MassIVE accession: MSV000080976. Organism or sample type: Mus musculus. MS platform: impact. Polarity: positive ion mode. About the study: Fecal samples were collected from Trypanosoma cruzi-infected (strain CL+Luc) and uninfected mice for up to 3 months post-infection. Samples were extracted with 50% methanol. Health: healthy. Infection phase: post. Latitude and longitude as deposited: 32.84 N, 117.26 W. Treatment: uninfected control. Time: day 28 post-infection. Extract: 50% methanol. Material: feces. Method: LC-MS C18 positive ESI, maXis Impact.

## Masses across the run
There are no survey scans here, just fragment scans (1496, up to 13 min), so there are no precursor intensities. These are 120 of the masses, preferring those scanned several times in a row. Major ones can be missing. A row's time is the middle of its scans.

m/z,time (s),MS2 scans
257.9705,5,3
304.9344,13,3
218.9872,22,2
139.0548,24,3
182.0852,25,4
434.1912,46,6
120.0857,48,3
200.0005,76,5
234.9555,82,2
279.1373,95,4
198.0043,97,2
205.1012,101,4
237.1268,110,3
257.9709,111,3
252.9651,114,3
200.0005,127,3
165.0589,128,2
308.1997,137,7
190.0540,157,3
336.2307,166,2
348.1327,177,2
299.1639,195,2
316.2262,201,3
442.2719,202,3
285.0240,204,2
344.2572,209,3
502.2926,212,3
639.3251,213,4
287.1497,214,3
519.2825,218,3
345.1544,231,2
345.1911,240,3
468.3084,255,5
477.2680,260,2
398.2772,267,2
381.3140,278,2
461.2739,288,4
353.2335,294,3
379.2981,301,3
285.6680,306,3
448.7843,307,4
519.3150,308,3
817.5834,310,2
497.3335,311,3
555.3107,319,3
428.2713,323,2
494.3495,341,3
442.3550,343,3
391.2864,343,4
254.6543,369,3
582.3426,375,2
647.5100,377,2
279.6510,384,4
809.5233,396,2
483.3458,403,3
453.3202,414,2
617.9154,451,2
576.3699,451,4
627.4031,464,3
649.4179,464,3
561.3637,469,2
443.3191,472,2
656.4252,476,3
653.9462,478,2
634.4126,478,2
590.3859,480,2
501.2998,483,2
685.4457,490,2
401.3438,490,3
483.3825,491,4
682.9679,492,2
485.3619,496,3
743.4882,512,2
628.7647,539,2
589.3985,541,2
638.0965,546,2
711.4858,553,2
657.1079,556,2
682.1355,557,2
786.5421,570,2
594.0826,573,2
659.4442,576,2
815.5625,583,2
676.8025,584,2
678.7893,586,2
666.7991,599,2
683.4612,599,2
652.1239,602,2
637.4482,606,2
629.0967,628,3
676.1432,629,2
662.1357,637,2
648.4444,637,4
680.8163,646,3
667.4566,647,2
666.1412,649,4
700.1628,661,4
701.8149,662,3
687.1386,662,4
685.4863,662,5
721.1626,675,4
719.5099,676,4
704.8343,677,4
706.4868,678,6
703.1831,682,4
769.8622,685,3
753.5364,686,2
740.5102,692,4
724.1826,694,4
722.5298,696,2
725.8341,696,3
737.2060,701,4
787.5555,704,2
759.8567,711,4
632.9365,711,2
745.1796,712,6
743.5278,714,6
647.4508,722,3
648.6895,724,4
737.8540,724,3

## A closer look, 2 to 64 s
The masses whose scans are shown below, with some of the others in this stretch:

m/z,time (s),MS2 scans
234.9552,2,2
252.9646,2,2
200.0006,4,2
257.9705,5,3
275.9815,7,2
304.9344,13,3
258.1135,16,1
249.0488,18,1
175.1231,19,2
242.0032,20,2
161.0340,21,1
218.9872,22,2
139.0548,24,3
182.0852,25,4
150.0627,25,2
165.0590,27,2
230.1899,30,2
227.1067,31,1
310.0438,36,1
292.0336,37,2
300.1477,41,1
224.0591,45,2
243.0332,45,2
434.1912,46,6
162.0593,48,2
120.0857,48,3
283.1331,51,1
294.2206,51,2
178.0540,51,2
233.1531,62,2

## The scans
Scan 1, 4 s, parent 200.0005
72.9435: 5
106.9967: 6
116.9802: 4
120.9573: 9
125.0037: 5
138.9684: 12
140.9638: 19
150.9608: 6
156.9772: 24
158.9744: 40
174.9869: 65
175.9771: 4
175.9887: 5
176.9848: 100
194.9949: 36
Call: Reads as inorganic or metal-containing ion. Estimated probability 0.80.

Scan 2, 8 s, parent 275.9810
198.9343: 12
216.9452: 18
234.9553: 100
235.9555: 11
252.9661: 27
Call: Reads as inorganic or metal-containing ion. Estimated probability 0.80.

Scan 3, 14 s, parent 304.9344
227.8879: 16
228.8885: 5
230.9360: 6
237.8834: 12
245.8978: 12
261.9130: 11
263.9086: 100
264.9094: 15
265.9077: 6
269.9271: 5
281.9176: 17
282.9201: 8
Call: Reads as inorganic or metal-containing ion. Estimated probability 0.80.

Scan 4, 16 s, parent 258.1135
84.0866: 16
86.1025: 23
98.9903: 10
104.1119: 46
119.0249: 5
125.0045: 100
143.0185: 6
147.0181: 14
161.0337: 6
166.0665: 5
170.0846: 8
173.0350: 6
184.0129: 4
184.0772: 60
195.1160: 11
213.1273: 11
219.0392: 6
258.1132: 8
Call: The ion is C8H21NO6P+. This scan alone may not settle the call. Much of the strong signal is not assigned to this ion.

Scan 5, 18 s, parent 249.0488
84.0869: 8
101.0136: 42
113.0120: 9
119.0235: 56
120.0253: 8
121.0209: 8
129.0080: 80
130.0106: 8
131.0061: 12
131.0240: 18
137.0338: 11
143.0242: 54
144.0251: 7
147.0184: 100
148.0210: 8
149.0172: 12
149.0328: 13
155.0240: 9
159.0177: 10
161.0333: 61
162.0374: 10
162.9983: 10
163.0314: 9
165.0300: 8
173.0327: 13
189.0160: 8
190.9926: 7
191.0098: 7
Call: Reads as calcium adduct ion (CaC11H14N2Cl+). Estimated probability 0.58.

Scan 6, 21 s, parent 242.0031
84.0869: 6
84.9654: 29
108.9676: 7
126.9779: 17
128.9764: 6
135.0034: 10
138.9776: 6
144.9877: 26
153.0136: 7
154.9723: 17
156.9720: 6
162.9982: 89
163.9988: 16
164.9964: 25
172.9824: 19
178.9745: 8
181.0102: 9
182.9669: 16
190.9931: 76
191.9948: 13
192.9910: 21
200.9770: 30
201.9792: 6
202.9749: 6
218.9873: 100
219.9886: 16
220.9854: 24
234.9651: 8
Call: Reads as inorganic or metal-containing ion. Estimated probability 0.80.

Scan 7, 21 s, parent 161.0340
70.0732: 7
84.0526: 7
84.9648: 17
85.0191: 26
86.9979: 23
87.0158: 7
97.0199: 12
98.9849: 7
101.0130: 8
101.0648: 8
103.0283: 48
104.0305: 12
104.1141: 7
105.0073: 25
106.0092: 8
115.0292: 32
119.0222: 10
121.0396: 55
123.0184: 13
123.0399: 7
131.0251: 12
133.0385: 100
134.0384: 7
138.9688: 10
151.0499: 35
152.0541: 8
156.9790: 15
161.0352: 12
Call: Losses from the precursor: CO to 133.0385, CH2O2 to 115.0292.

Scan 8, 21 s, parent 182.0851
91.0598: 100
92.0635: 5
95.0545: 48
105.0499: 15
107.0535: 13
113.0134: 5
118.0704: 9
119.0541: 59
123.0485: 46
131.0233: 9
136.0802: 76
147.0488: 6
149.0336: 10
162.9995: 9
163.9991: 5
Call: Losses from the precursor: CH2O2 to 136.0802, C2H5NO2 to 107.0535.

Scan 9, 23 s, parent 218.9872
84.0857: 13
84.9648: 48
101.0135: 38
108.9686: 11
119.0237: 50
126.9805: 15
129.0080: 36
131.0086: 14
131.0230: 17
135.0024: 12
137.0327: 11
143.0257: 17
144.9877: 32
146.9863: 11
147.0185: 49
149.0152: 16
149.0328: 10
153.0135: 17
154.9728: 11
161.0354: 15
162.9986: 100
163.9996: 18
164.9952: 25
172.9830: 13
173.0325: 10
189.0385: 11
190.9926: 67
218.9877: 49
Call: Losses from the precursor: CO to 190.9926, CH2O2 to 172.9830, C2H2O3 to 144.9877.

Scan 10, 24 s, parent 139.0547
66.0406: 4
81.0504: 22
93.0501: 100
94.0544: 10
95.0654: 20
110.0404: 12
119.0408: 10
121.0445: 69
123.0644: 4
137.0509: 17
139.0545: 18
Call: Ranked ion formulas (unconfirmed): C3H11N2O2S+ 0.38. Losses from the precursor: H2O to 121.0445, CO2 to 95.0654, CH2O2 to 93.0501.

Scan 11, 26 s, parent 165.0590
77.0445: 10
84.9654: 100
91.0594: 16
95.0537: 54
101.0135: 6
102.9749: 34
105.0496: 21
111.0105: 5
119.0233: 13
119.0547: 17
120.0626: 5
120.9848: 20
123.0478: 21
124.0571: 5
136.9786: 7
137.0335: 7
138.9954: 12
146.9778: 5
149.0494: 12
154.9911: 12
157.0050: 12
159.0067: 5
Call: Reads as inorganic or metal-containing ion. This scan alone may not settle the call. Estimated probability 0.69.

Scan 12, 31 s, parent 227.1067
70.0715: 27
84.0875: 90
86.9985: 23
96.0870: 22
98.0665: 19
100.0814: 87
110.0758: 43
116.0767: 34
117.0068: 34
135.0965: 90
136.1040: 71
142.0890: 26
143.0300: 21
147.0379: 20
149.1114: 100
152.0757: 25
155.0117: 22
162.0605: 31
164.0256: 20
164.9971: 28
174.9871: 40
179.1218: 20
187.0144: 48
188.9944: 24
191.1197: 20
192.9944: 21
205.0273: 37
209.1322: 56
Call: Losses from the precursor: C2H5NO2 to 152.0757.

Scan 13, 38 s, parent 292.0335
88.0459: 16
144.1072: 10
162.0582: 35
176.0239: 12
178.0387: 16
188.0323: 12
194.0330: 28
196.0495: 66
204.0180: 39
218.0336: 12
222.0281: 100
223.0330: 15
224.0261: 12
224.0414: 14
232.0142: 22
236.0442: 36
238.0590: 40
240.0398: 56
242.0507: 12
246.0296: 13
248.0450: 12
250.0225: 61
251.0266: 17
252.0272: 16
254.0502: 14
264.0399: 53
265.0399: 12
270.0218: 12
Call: Reads as calcium adduct ion (CaC12H14NO3S+). Estimated probability 0.84.

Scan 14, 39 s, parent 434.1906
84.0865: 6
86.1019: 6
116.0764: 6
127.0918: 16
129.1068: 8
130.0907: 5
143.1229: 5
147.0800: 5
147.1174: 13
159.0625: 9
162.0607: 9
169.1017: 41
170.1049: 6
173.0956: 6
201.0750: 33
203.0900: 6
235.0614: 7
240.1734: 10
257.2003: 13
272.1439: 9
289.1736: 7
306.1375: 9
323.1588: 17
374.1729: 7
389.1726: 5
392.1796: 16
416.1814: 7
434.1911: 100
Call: Ion C17H32N5O4S2+, likely [M+H]+ of C17H31N5O4S2; structure open. This scan alone may not settle the call. Estimated probability 0.78.
Peaks:
  147.1174: C11H15+
  162.0607: C6H12NO2S+
  169.1017: C13H13+
  201.0750: C13H13S+
  203.0900: C13H15S+
  272.1439: C12H22N3O2S+ (loss of C5H10N2O2S)
  289.1736: C12H25N4O2S+ (loss of C5H7NO2S)
  323.1588: C12H27N4O2S2+ (loss of C5H5NO2)
  374.1729: C15H28N5O2S2+ (loss of C2H4O2)
  389.1726: C16H29N4O3S2+ (loss of CH3NO)
  392.1796: C15H30N5O3S2+ (loss of C2H2O)
  416.1814: C17H30N5O3S2+ (loss of H2O)
  434.1911: C17H32N5O4S2+ precursor

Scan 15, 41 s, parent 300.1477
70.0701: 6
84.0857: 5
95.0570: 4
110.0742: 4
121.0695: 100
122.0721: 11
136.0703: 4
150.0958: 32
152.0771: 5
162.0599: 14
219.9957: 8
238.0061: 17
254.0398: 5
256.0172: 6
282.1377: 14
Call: Ion formula probably C14H22NO6+. This scan alone may not settle the call.

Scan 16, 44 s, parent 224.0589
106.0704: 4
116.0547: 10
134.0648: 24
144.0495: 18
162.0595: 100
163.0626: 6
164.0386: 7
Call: Ion formula probably C7H14NO5S+. This ion alone may not settle the call. Estimated probability 0.59.
Peaks:
  106.0704: C4H12NS+ (loss of C3H2O5)
  116.0547: C5H10NS+ (loss of C2H4O5)
  134.0648: C5H12NOS+ (loss of C2H2O4)
  144.0495: C6H10NOS+ (loss of CH4O4)
  162.0595: C6H12NO2S+ (loss of CH2O3)
  164.0386: C5H10NO3S+ (loss of C2H4O2)

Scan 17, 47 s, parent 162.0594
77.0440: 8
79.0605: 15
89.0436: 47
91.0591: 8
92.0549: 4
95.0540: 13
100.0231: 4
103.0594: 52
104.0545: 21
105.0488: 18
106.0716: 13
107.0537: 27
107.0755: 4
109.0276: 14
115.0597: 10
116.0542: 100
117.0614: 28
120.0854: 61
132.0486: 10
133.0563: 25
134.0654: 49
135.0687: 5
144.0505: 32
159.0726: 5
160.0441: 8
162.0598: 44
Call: Ion C6H12NO2S+, likely [M+H]+ of C6H11NO2S; structure open. This scan alone may not settle the call. Estimated probability 0.77.
Peaks:
  89.0436: C4H9S+ (loss of C2H3NO2)
  91.0591: C4H11S+ (loss of C2HNO2)
  92.0549: C3H10NS+ (loss of C3H2O2)
  100.0231: C4H6NS+ (loss of C2H6O2)
  103.0594: C5H11S+ (loss of CHNO2)
  104.0545: C4H10NS+ (loss of C2H2O2)
  107.0537: C4H11OS+ (loss of C2HNO)
  116.0542: C5H10NS+ (loss of CH2O2)
  132.0486: C5H10NOS+ (loss of CH2O)
  134.0654: C5H12NOS+ (loss of CO)
  162.0598: C6H12NO2S+ precursor

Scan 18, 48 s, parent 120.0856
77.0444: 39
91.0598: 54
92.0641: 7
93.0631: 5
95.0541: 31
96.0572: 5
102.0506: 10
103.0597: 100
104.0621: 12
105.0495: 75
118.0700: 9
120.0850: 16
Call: Ion formula probably C5H14NS+. The call may need more than this one scan. Much of the strong signal is not assigned to this ion.

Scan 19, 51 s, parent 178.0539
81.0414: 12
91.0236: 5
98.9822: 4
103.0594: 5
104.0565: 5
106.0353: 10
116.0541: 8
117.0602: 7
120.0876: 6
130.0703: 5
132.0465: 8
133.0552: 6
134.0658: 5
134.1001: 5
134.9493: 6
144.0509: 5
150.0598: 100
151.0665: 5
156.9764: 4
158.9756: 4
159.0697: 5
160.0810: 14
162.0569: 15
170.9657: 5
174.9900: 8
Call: Ion C6H12NO3S+, likely [M+H]+ of C6H11NO3S; structure open. This scan alone may not settle the call. Estimated probability 0.83.
Possible structures for C6H11NO3S [M+H]+ (probability):
  N-formyl-l-methionine, CSCCC(NC=O)C(=O)O, p=0.09
  2-acetamido-4-sulfanylbutanoic acid, CC(=O)NC(CCS)C(=O)O, p=0.06
  none of these, p=0.85
Peaks:
  103.0594: C5H11S+ (loss of CHNO3)
  116.0541: C5H10NS+ (loss of CH2O3)
  150.0598: C5H12NO2S+ (loss of CO)

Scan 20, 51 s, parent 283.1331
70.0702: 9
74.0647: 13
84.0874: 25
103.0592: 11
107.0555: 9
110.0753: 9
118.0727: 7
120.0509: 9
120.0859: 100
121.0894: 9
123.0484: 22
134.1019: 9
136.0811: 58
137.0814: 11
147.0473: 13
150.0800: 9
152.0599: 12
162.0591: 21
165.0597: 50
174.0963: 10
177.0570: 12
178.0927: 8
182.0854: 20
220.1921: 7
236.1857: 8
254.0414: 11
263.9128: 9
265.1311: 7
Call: Ion formula probably C13H19N2O5+. This scan alone may not settle the call.

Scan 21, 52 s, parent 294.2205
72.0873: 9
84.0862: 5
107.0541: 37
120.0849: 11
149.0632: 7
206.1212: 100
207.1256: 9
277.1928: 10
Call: Ion formula probably C16H28N3O2+. This scan alone may not settle the call. Much of the strong signal is not assigned to this ion.

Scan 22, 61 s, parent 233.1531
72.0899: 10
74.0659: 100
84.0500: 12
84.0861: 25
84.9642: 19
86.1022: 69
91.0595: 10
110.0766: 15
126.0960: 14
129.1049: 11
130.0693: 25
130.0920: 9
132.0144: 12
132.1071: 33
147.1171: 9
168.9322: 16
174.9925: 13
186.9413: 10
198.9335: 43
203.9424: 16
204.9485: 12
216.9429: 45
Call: Ion formula probably C10H21N2O4+. This scan alone may not settle the call. Much of the strong signal is not assigned to this ion.

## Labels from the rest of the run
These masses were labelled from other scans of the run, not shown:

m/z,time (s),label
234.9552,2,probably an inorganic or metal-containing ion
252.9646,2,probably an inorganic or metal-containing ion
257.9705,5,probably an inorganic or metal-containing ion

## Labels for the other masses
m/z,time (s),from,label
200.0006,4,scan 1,probably an inorganic or metal-containing ion
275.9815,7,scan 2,probably an inorganic or metal-containing ion
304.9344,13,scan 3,probably an inorganic or metal-containing ion
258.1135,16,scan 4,probably C8H21NO6P+ (the spectrum may be mixed)
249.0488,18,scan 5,probably a calcium adduct ion
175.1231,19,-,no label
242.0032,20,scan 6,probably an inorganic or metal-containing ion
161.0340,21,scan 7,no label
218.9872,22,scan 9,no label
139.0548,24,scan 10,no label
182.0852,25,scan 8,no label
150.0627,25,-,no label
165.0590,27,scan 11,probably an inorganic or metal-containing ion
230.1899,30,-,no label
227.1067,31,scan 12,no label
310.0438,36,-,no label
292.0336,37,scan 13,probably a calcium adduct ion
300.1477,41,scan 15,tentatively C14H22NO6+
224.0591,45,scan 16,tentatively C7H14NO5S+
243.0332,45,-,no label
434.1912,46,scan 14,probably C17H31N5O4S2 [M+H]+
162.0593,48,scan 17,probably C6H11NO2S [M+H]+
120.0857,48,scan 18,tentatively C5H14NS+ (the spectrum may be mixed)
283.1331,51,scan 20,tentatively C13H19N2O5+
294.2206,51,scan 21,tentatively C16H28N3O2+ (the spectrum may be mixed)
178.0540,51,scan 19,probably C6H11NO3S [M+H]+
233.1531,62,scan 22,tentatively C10H21N2O4+ (the spectrum may be mixed)